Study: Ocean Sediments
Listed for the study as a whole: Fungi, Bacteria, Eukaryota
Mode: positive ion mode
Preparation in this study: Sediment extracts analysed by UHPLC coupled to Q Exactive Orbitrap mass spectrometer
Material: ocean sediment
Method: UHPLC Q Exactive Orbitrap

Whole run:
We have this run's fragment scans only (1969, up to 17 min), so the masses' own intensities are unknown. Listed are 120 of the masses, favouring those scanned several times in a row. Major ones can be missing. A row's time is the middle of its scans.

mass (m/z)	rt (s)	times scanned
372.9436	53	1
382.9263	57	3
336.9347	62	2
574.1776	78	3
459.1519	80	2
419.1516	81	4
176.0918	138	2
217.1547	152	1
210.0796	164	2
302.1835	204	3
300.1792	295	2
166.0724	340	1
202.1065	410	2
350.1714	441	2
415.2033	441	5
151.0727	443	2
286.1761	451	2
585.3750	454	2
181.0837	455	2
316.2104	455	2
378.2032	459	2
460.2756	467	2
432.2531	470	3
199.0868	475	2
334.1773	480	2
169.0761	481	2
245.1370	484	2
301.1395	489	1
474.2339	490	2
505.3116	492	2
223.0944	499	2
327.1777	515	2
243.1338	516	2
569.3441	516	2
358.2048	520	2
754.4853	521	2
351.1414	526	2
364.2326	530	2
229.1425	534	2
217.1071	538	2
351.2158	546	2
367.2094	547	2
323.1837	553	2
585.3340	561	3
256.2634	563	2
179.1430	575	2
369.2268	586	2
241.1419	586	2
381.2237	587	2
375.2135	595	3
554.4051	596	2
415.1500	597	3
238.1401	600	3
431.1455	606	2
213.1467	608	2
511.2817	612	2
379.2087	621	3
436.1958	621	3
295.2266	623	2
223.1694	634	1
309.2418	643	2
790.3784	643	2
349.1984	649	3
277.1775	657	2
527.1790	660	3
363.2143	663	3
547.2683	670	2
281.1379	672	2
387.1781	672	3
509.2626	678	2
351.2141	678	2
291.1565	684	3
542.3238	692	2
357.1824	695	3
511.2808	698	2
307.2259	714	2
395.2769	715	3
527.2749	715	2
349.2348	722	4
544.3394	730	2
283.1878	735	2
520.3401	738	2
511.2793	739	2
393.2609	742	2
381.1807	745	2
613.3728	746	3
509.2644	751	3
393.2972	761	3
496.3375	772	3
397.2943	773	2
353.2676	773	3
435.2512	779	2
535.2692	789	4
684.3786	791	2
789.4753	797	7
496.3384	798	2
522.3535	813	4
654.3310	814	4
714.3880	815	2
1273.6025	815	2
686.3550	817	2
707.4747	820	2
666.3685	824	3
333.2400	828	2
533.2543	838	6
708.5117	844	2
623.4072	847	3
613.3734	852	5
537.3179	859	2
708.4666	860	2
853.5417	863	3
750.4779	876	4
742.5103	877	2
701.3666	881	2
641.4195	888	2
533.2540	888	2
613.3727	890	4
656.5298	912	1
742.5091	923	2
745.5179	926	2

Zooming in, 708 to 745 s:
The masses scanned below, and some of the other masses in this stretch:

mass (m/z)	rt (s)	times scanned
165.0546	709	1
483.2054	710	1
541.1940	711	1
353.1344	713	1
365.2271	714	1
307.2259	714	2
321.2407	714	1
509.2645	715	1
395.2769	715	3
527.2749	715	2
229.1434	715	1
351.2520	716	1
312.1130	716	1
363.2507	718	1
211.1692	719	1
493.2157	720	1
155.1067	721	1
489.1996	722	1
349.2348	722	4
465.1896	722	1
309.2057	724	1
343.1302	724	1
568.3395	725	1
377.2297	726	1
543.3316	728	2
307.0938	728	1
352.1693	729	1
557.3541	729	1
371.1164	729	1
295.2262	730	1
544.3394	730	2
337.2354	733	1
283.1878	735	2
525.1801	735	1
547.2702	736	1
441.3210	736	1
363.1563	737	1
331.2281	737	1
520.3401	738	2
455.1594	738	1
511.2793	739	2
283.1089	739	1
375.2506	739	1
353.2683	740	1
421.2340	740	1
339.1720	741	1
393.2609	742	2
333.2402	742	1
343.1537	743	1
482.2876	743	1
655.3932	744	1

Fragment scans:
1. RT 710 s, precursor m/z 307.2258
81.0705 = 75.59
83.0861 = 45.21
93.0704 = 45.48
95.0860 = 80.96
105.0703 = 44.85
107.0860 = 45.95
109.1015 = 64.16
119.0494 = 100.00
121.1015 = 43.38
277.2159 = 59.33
Level 3: related to FA 18:4, with +CH2O (+30.0106 Da). 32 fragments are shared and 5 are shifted. So [M+H]+ of C19H30O3. The formula is firmer than the structure.
Peak formulas, by exact mass: m/z 81.0705 C6H9+; m/z 83.0861 C6H11+; m/z 93.0704 C7H9+; m/z 95.0860 C7H11+; m/z 105.0703 C8H9+; m/z 107.0860 C8H11+; m/z 109.1015 C8H13+; m/z 121.1015 C9H13+; m/z 277.2159 C18H29O2+ loss of CH2O

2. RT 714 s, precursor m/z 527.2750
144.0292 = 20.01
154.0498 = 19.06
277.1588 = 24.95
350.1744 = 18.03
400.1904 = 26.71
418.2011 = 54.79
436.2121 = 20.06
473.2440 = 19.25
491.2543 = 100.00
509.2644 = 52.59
Ion C29H39N2O7+, likely [M+H]+ of C29H38N2O7; structure open.
Candidates for C29H38N2O7 [M+H]+, with the chance of each: 18% 10-epi-hydroxymaltophilin, CCC1CC2CC3C4CC=CC(=O)NCCC(O)C5NC(=O)C(=C(O)C=CC4CC(=O)C3C2(O)C1C)C5=O; 82% other
Peak formulas, by exact mass: m/z 144.0292 C5H6NO4+; m/z 154.0498 C7H8NO3+; m/z 277.1588 C20H21O+; m/z 400.1904 C26H26NO3+; m/z 418.2011 C26H28NO4+; m/z 436.2121 C26H30NO5+ loss of C3H9NO2; m/z 473.2440 C29H33N2O4+ loss of 3 H2O; m/z 491.2543 C29H35N2O5+ loss of 2 H2O; m/z 509.2644 C29H37N2O6+ loss of H2O

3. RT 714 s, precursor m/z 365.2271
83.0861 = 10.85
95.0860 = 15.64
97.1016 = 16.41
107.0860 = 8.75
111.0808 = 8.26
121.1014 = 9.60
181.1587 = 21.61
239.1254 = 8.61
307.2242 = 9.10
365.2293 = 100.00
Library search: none. Formula candidates: C16H33N2O7+, score 0.16. Low-mass fragments fit 121.1014 C9H13+, 111.0808 C7H11O+, 107.0860 C8H11+, 97.1016 C7H13+, 95.0860 C7H11+, 83.0861 C6H11+.

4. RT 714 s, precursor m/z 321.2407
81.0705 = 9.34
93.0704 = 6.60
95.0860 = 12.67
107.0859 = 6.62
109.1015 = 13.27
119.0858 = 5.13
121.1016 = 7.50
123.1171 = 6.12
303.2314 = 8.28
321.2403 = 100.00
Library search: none. Formula candidates: C18H34NaO3+, score 0.09. Neutral losses: H2O to 303.2314. Low-mass fragments fit 123.1171 C9H15+, 121.1016 C9H13+, 119.0858 C9H11+, 109.1015 C8H13+, 107.0859 C8H11+, 95.0860 C7H11+, 93.0704 C7H9+, 81.0705 C6H9+.

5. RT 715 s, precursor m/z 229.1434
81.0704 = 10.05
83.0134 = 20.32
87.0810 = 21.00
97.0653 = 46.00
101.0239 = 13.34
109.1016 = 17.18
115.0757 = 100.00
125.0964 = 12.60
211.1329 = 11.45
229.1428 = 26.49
Ion formula C12H21O4+; adduct and structure open.
Peak formulas, by exact mass: m/z 81.0704 C6H9+; m/z 83.0134 C4H3O2+; m/z 87.0810 C5H11O+; m/z 97.0653 C6H9O+; m/z 101.0239 C4H5O3+; m/z 109.1016 C8H13+; m/z 115.0757 C6H11O2+; m/z 125.0964 C8H13O+; m/z 211.1329 C12H19O3+ loss of H2O; m/z 229.1428 C12H21O4+ precursor

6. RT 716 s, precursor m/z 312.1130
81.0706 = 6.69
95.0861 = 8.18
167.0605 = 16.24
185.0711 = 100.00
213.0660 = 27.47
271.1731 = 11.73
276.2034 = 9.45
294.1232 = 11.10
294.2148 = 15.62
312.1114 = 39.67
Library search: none. Formula candidates: C20H14N3O+, score 0.36. Low-mass fragments fit 95.0861 C7H11+, 81.0706 C6H9+.

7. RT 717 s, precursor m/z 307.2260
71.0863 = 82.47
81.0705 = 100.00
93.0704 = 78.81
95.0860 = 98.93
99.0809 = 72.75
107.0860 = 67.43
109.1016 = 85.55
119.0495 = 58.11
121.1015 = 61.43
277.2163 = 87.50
Ion formula C19H31O3+; adduct and structure open.
Peak formulas, by exact mass: m/z 71.0863 C5H11+; m/z 81.0705 C6H9+; m/z 93.0704 C7H9+; m/z 95.0860 C7H11+; m/z 99.0809 C6H11O+; m/z 107.0860 C8H11+; m/z 109.1016 C8H13+; m/z 119.0495 C8H7O+; m/z 121.1015 C9H13+; m/z 277.2163 C18H29O2+ loss of CH2O

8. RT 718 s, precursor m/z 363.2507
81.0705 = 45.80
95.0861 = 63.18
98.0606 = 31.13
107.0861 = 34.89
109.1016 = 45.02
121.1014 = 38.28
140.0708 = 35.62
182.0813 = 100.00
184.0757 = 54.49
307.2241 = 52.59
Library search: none. No formula scored well. Low-mass fragments fit 140.0708 C7H10NO2+, 121.1014 C9H13+, 109.1016 C8H13+, 107.0861 C8H11+, 98.0606 C5H8NO+, 95.0861 C7H11+, 81.0705 C6H9+.

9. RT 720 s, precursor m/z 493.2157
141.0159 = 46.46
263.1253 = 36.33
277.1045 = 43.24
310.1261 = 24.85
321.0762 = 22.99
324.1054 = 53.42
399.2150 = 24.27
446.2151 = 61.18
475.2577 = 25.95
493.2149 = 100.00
Ion C22H34N2NaO9+, likely [M+Na]+ of C22H34N2O9; structure open.
Peak formulas, by exact mass: m/z 141.0159 C4H6NaO4+; m/z 263.1253 C13H20NaO4+; m/z 310.1261 C13H21NNaO6+; m/z 324.1054 C13H19NNaO7+; m/z 493.2149 C22H34N2NaO9+ precursor

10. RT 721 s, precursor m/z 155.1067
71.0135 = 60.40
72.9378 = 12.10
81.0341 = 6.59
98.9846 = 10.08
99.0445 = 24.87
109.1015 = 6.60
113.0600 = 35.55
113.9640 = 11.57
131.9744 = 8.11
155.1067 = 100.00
Ion C9H15O2+, likely [M+H]+ of C9H14O2; structure open.
Peak formulas, by exact mass: m/z 71.0135 C3H3O2+ loss of C6H12; m/z 81.0341 C5H5O+ loss of C4H10O; m/z 99.0445 C5H7O2+ loss of C4H8; m/z 109.1015 C8H13+ loss of CH2O2; m/z 113.0600 C6H9O2+ loss of C3H6; m/z 155.1067 C9H15O2+ precursor

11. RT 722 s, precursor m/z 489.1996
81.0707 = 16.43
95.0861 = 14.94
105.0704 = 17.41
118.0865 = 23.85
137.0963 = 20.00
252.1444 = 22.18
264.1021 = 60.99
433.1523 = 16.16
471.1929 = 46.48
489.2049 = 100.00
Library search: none. No formula scored well. Low-mass fragments fit 137.0963 C9H13O+, 118.0865 C5H12NO2+, 105.0704 C8H9+, 95.0861 C7H11+.

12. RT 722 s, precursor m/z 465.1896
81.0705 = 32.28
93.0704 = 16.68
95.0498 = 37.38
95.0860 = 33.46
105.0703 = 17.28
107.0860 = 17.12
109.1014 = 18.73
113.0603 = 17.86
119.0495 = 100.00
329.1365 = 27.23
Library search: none. Formula candidates: C27H29O7+, score 0.15. Low-mass fragments fit 113.0603 C6H9O2+, 109.1014 C8H13+, 107.0860 C8H11+, 105.0703 C8H9+, 95.0860 C7H11+, 95.0498 C6H7O+, 93.0704 C7H9+, 81.0705 C6H9+.

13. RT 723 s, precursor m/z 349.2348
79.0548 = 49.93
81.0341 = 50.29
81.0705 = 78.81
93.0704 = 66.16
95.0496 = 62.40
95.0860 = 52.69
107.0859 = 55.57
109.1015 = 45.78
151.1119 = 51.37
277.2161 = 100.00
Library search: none. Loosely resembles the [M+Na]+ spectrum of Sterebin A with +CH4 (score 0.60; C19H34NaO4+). Formula candidates: C19H34NaO4+, score 0.16. Low-mass fragments fit 151.1119 C10H15O+, 109.1015 C8H13+, 107.0859 C8H11+, 95.0860 C7H11+, 95.0496 C6H7O+, 93.0704 C7H9+, 81.0705 C6H9+, 81.0341 C5H5O+, 79.0548 C6H7+.

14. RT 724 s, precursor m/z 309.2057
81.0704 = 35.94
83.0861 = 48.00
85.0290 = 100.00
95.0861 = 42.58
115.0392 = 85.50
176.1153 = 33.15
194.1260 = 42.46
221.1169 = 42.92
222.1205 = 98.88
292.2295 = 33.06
Best ion formula, uncertain: C18H29O4+. A better scan would help confirm this.
Peak formulas, by exact mass: m/z 81.0704 C6H9+; m/z 83.0861 C6H11+; m/z 85.0290 C4H5O2+; m/z 95.0861 C7H11+; m/z 115.0392 C5H7O3+; m/z 221.1169 C13H17O3+ loss of C5H12O

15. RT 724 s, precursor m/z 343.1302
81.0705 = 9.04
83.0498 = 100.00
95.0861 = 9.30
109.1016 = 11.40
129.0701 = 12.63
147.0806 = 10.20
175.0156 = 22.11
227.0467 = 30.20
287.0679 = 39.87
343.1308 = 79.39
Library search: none. Formula candidates: C16H24O6P+, score 0.57; C21H20NaO3+, score 0.15. If right, neutral C16H23O6P, [M+H]+. Under C16H24O6P+: fragments: 287.0679 C12H16O6P+, 227.0467 C10H12O4P+, 175.0156 C6H8O4P+, 147.0806 C10H11O+, 129.0701 C10H9+, 109.1016 C8H13+, 95.0861 C7H11+, 83.0498 C5H7O+, 81.0705 C6H9+. Neutral losses: C4H8 to 287.0679.

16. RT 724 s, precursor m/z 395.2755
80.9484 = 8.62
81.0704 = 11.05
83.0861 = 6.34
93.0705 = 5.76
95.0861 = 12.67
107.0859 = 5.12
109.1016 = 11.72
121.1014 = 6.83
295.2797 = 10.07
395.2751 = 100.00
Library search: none. No formula scored well. Low-mass fragments fit 121.1014 C9H13+, 109.1016 C8H13+, 107.0859 C8H11+, 95.0861 C7H11+, 93.0705 C7H9+, 83.0861 C6H11+, 81.0704 C6H9+.

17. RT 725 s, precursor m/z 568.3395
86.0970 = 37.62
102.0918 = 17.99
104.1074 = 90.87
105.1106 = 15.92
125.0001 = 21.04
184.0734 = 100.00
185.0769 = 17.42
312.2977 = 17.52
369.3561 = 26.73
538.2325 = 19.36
LPC 22:6, C30H50NO7P, [M+H]+; lysophosphatidylcholine by its class-specific fragments.
Peak formulas, by exact mass: m/z 86.0970 C5H12N+; m/z 102.0918 C5H12NO+; m/z 104.1074 C5H14NO+; m/z 125.0001 C2H6O4P+; m/z 184.0734 C5H15NO4P+

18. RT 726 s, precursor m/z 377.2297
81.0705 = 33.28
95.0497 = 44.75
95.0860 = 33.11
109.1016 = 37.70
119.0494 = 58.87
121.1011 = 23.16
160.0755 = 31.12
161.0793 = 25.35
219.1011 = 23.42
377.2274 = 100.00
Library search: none. No formula scored well. Low-mass fragments fit 160.0755 C10H10NO+, 121.1011 C9H13+, 109.1016 C8H13+, 95.0860 C7H11+, 95.0497 C6H7O+, 81.0705 C6H9+.

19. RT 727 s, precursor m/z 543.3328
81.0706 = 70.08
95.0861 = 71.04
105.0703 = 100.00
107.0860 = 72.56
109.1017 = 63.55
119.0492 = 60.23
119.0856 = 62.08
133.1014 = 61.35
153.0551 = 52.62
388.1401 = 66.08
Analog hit: Cucurbitacin IIb | CC(C)(O)CCC(=O)C(C)(O)C1C(O)CC2(C)C3CC=C4C(CC(O)C(O)C4(C)C)C3(C)C(=O)CC12C | [M+H-2H2O]+ | delta +58.0055 | +C2H2O2. (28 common, 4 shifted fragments) Ion formula C32H47O7+. The link is tentative.
Peak formulas, by exact mass: m/z 81.0706 C6H9+; m/z 95.0861 C7H11+; m/z 105.0703 C8H9+; m/z 107.0860 C8H11+; m/z 109.1017 C8H13+; m/z 119.0856 C9H11+; m/z 133.1014 C10H13+; m/z 153.0551 C8H9O3+

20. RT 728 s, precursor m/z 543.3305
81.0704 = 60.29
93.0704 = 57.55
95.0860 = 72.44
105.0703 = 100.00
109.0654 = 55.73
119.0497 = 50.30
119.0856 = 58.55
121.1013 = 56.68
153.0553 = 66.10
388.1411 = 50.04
Ion C32H47O7+, likely [M+H]+ of C32H46O7; structure open.
Peak formulas, by exact mass: m/z 81.0704 C6H9+; m/z 93.0704 C7H9+; m/z 95.0860 C7H11+; m/z 105.0703 C8H9+; m/z 109.0654 C7H9O+; m/z 119.0497 C8H7O+; m/z 119.0856 C9H11+; m/z 121.1013 C9H13+; m/z 153.0553 C8H9O3+

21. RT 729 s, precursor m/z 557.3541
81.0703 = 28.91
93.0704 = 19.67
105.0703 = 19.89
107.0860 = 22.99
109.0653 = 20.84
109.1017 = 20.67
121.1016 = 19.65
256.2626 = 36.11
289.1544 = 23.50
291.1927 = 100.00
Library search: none. Formula candidates: C27H49N4O8+, score 0.22. Low-mass fragments fit 121.1016 C9H13+, 109.1017 C8H13+, 109.0653 C7H9O+, 107.0860 C8H11+, 105.0703 C8H9+, 93.0704 C7H9+, 81.0703 C6H9+.

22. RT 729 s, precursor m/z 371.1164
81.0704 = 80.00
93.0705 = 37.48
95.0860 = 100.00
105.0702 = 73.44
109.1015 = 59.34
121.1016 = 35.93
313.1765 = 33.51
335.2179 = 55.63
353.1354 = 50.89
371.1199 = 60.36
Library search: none. No formula scored well. Low-mass fragments fit 121.1016 C9H13+, 109.1015 C8H13+, 105.0702 C8H9+, 95.0860 C7H11+, 93.0705 C7H9+, 81.0704 C6H9+.

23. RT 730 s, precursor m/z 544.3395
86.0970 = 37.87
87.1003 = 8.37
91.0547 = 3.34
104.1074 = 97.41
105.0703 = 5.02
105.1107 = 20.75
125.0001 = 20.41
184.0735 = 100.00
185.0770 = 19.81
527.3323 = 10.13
[M+H]+ of LPC 20:4, C28H50NO7P (rule-based lipid annotation).
Peak formulas, by exact mass: m/z 86.0970 C5H12N+; m/z 104.1074 C5H14NO+; m/z 105.0703 C8H9+; m/z 125.0001 C2H6O4P+; m/z 184.0735 C5H15NO4P+

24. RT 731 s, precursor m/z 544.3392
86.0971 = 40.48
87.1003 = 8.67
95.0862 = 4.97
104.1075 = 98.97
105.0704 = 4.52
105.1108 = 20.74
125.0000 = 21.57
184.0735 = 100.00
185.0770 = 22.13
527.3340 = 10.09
lysophosphatidylcholine; LPC 20:4; C28H50NO7P; [M+H]+.
Peak formulas, by exact mass: m/z 86.0971 C5H12N+; m/z 95.0862 C7H11+; m/z 104.1075 C5H14NO+; m/z 105.0704 C8H9+; m/z 125.0000 C2H6O4P+; m/z 184.0735 C5H15NO4P+

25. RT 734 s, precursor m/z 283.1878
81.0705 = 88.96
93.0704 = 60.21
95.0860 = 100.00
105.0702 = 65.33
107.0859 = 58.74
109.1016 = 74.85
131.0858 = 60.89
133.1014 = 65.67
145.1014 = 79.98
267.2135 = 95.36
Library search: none. No formula scored well. Low-mass fragments fit 81.0705 C6H9+.

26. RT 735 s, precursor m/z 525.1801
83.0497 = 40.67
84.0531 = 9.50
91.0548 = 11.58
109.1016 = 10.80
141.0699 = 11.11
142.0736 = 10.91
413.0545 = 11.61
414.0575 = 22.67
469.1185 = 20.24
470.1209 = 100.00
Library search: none. No formula scored well. Neutral losses: C4H8 to 469.1185. Low-mass fragments fit 141.0699 C11H9+, 109.1016 C8H13+, 91.0548 C7H7+, 83.0497 C5H7O+.

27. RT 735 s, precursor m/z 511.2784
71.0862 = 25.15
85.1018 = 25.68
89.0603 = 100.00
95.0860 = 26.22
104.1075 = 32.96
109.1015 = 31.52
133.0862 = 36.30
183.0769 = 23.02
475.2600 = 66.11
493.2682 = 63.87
Ion C29H39N2O6+, likely [M+H]+ of C29H38N2O6; structure open. A better scan would help confirm this.
Peak formulas, by exact mass: m/z 71.0862 C5H11+; m/z 85.1018 C6H13+; m/z 95.0860 C7H11+; m/z 104.1075 C5H14NO+; m/z 109.1015 C8H13+; m/z 183.0769 C8H11N2O3+; m/z 475.2600 C29H35N2O4+ loss of 2 H2O

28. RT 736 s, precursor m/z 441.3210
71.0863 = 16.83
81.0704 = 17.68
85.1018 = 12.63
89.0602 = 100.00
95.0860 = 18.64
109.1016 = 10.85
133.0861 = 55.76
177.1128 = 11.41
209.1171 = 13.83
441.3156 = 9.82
Ion C25H45O6+, likely [M+H]+ of C25H44O6; structure open.
Candidates for C25H44O6 [M+H]+, with the chance of each: 47% CCCCCCCCCc1ccc(OCCOCCOCCOCCOCCO)cc1; 4% CCCCCCCCCc1ccccc1OCCOCCOCCOCCOCCO; 49% other
Peak formulas, by exact mass: m/z 71.0863 C5H11+; m/z 81.0704 C6H9+; m/z 85.1018 C6H13+; m/z 95.0860 C7H11+; m/z 109.1016 C8H13+; m/z 209.1171 C12H17O3+

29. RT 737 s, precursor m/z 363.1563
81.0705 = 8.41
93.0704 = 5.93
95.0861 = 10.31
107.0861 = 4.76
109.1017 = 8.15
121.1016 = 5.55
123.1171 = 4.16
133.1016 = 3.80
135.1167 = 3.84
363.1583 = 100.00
C21H24NaO4+ fits the precursor's mass; [M+Na]+ of C21H24O4. Structure not assigned.
Peak formulas, by exact mass: m/z 81.0705 C6H9+; m/z 93.0704 C7H9+; m/z 95.0861 C7H11+; m/z 107.0861 C8H11+; m/z 109.1017 C8H13+; m/z 121.1016 C9H13+; m/z 123.1171 C9H15+; m/z 133.1016 C10H13+; m/z 135.1167 C10H15+; m/z 363.1583 C21H24NaO4+ precursor

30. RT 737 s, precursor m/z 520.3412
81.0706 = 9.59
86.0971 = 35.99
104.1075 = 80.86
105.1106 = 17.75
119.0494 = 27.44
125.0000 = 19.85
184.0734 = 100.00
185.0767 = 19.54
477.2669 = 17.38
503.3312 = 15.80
[M+H]+ of LPC 18:2, C26H50NO7P (rule-based lipid annotation).
Peak formulas, by exact mass: m/z 81.0706 C6H9+; m/z 86.0971 C5H12N+; m/z 104.1075 C5H14NO+; m/z 119.0494 C8H7O+; m/z 125.0000 C2H6O4P+; m/z 184.0734 C5H15NO4P+

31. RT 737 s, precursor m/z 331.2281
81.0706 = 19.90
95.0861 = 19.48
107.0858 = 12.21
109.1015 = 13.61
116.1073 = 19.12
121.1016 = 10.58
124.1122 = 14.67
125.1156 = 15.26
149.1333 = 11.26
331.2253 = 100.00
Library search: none. No formula scored well. Low-mass fragments fit 149.1333 C11H17+, 124.1122 C8H14N+, 121.1016 C9H13+, 116.1073 C6H14NO+, 109.1015 C8H13+, 107.0858 C8H11+, 95.0861 C7H11+, 81.0706 C6H9+.

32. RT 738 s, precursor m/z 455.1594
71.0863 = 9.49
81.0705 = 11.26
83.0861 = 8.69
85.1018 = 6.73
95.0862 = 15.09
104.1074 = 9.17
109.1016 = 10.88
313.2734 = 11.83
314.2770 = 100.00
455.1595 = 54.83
Best ion formula, uncertain: C19H27N4O7S+. This spectrum alone may not be enough to confirm it. Much of the strong signal is not assigned to this ion.

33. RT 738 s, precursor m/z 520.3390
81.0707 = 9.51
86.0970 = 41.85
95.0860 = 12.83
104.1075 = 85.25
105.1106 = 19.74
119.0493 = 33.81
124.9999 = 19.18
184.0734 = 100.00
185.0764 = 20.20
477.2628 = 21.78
[M+H]+ of LPC 18:2, C26H50NO7P (rule-based lipid annotation).
Peak formulas, by exact mass: m/z 81.0707 C6H9+; m/z 86.0970 C5H12N+; m/z 95.0860 C7H11+; m/z 104.1075 C5H14NO+; m/z 119.0493 C8H7O+; m/z 124.9999 C2H6O4P+; m/z 184.0734 C5H15NO4P+

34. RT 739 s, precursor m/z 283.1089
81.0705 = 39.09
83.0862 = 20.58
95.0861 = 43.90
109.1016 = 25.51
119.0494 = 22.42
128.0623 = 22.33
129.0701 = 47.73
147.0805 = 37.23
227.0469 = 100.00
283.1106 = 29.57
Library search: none. Formula candidates: C14H20O4P+, score 0.42. Neutral losses: C4H8 to 227.0469. Low-mass fragments fit 129.0701 C10H9+, 109.1016 C8H13+, 95.0861 C7H11+, 83.0862 C6H11+, 81.0705 C6H9+.

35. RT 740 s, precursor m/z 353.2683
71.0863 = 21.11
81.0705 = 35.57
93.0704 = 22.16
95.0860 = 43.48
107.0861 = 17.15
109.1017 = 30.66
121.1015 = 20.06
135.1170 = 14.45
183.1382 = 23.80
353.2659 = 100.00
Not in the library, but it fragments like FA 20:3 offset by +46.0055 = +CH2O2. (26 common, 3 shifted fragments) That gives C21H36O4 ([M+H]+). The formula is firmer than the structure.
Peak formulas, by exact mass: m/z 81.0705 C6H9+; m/z 93.0704 C7H9+; m/z 95.0860 C7H11+; m/z 107.0861 C8H11+; m/z 109.1017 C8H13+; m/z 121.1015 C9H13+; m/z 135.1170 C10H15+; m/z 183.1382 C11H19O2+; m/z 353.2659 C21H37O4+ precursor

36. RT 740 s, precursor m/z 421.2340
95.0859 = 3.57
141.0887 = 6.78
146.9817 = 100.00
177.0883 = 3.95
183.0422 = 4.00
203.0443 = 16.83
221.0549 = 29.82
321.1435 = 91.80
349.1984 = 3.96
Level 2: Tri(butoxyethyl)phosphate | C18H39O7P | [M+Na]+ | C(CC)COCCOP(=O)(OCCOCCCC)OCCOCCCC.
Peak formulas, by exact mass: m/z 141.0887 C6H14NaO2+; m/z 146.9817 C2H5NaO4P+; m/z 203.0443 C6H13NaO4P+; m/z 221.0549 C6H15NaO5P+; m/z 321.1435 C12H27NaO6P+

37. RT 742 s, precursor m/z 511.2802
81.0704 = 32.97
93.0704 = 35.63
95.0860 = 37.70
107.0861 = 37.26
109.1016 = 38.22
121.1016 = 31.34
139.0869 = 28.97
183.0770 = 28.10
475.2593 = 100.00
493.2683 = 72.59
Ion C29H39N2O6+, likely [M+H]+ of C29H38N2O6; structure open.
Peak formulas, by exact mass: m/z 81.0704 C6H9+; m/z 93.0704 C7H9+; m/z 95.0860 C7H11+; m/z 107.0861 C8H11+; m/z 109.1016 C8H13+; m/z 121.1016 C9H13+; m/z 139.0869 C7H11N2O+; m/z 183.0770 C8H11N2O3+; m/z 475.2593 C29H35N2O4+ loss of 2 H2O

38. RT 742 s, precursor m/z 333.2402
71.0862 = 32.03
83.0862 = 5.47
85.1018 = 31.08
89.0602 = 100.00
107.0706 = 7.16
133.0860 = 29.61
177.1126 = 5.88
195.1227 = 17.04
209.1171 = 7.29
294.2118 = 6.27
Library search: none. No formula scored well. Low-mass fragments fit 133.0860 C6H13O3+, 107.0706 C4H11O3+, 89.0602 C4H9O2+, 85.1018 C6H13+, 83.0862 C6H11+. Commonly read as 133.0860 (polyethylene glycol unit), 89.0602 (polyethylene glycol unit), though other structures fit.

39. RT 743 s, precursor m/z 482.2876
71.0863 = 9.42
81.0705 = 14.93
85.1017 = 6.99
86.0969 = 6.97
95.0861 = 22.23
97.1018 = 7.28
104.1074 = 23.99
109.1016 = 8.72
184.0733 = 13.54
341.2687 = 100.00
Ion formula C22H45NO8P+; adduct and structure open.
Peak formulas, by exact mass: m/z 71.0863 C5H11+; m/z 81.0705 C6H9+; m/z 85.1017 C6H13+; m/z 86.0969 C5H12N+; m/z 95.0861 C7H11+; m/z 97.1018 C7H13+; m/z 104.1074 C5H14NO+; m/z 109.1016 C8H13+; m/z 184.0733 C5H15NO4P+; m/z 341.2687 C20H37O4+

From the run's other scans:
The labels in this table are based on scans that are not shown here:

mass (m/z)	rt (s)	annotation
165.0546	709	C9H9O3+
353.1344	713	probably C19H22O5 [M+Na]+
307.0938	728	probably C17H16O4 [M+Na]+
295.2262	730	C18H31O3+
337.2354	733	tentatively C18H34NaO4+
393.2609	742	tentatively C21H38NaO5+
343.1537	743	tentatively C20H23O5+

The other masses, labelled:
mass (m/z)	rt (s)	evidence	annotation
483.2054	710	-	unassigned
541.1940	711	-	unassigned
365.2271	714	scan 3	unassigned
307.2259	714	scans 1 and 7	probably C19H30O3 [M+H]+
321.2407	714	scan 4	unassigned
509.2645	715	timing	probably [M+H-H2O]+ of the molecule that gives 527.2749 (C29H38N2O7)
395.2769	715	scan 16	unassigned
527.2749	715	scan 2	probably C29H38N2O7 [M+H]+
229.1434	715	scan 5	C12H21O4+
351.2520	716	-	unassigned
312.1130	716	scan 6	unassigned
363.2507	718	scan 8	unassigned
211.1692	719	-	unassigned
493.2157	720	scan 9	probably C22H34N2O9 [M+Na]+
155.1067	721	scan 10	probably C9H14O2 [M+H]+
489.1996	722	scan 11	unassigned
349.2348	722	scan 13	unassigned
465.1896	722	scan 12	unassigned
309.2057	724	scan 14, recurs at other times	tentatively C18H29O4+ (perhaps background, or a peak's tail)
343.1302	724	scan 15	unassigned
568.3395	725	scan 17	LPC 22:6, C30H50NO7P [M+H]+
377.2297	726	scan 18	unassigned
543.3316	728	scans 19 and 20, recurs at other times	probably C32H46O7 [M+H]+ (perhaps background, or a peak's tail)
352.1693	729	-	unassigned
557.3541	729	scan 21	unassigned
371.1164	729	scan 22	unassigned
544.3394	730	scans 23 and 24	LPC 20:4, C28H50NO7P [M+H]+
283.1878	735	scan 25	unassigned
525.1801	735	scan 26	unassigned
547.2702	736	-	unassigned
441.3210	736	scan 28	probably C25H44O6 [M+H]+
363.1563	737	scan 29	probably C21H24O4 [M+Na]+
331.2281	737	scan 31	unassigned
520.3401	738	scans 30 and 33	LPC 18:2, C26H50NO7P [M+H]+
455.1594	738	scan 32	tentatively C19H27N4O7S+ (the spectrum may be mixed)
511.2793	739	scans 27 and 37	probably C29H38N2O6 [M+H]+
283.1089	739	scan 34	unassigned
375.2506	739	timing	probably [M+Na]+ of the molecule that gives 353.2683 (C21H36O4)
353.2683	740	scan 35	probably C21H36O4 [M+H]+
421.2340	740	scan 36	putatively Tri(butoxyethyl)phosphate, C18H39O7P [M+Na]+, usually a lab contaminant
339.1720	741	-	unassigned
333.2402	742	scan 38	unassigned
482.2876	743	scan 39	C22H45NO8P+
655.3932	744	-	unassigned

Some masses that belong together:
- At 715 s, 2 masses probably come from one molecule, C29H38N2O7: 527.2749 [M+H]+ and 509.2645 [M+H-H2O]+.
- At 740 s, 2 masses probably come from one molecule, C21H36O4: 353.2683 [M+H]+ and 375.2506 [M+Na]+.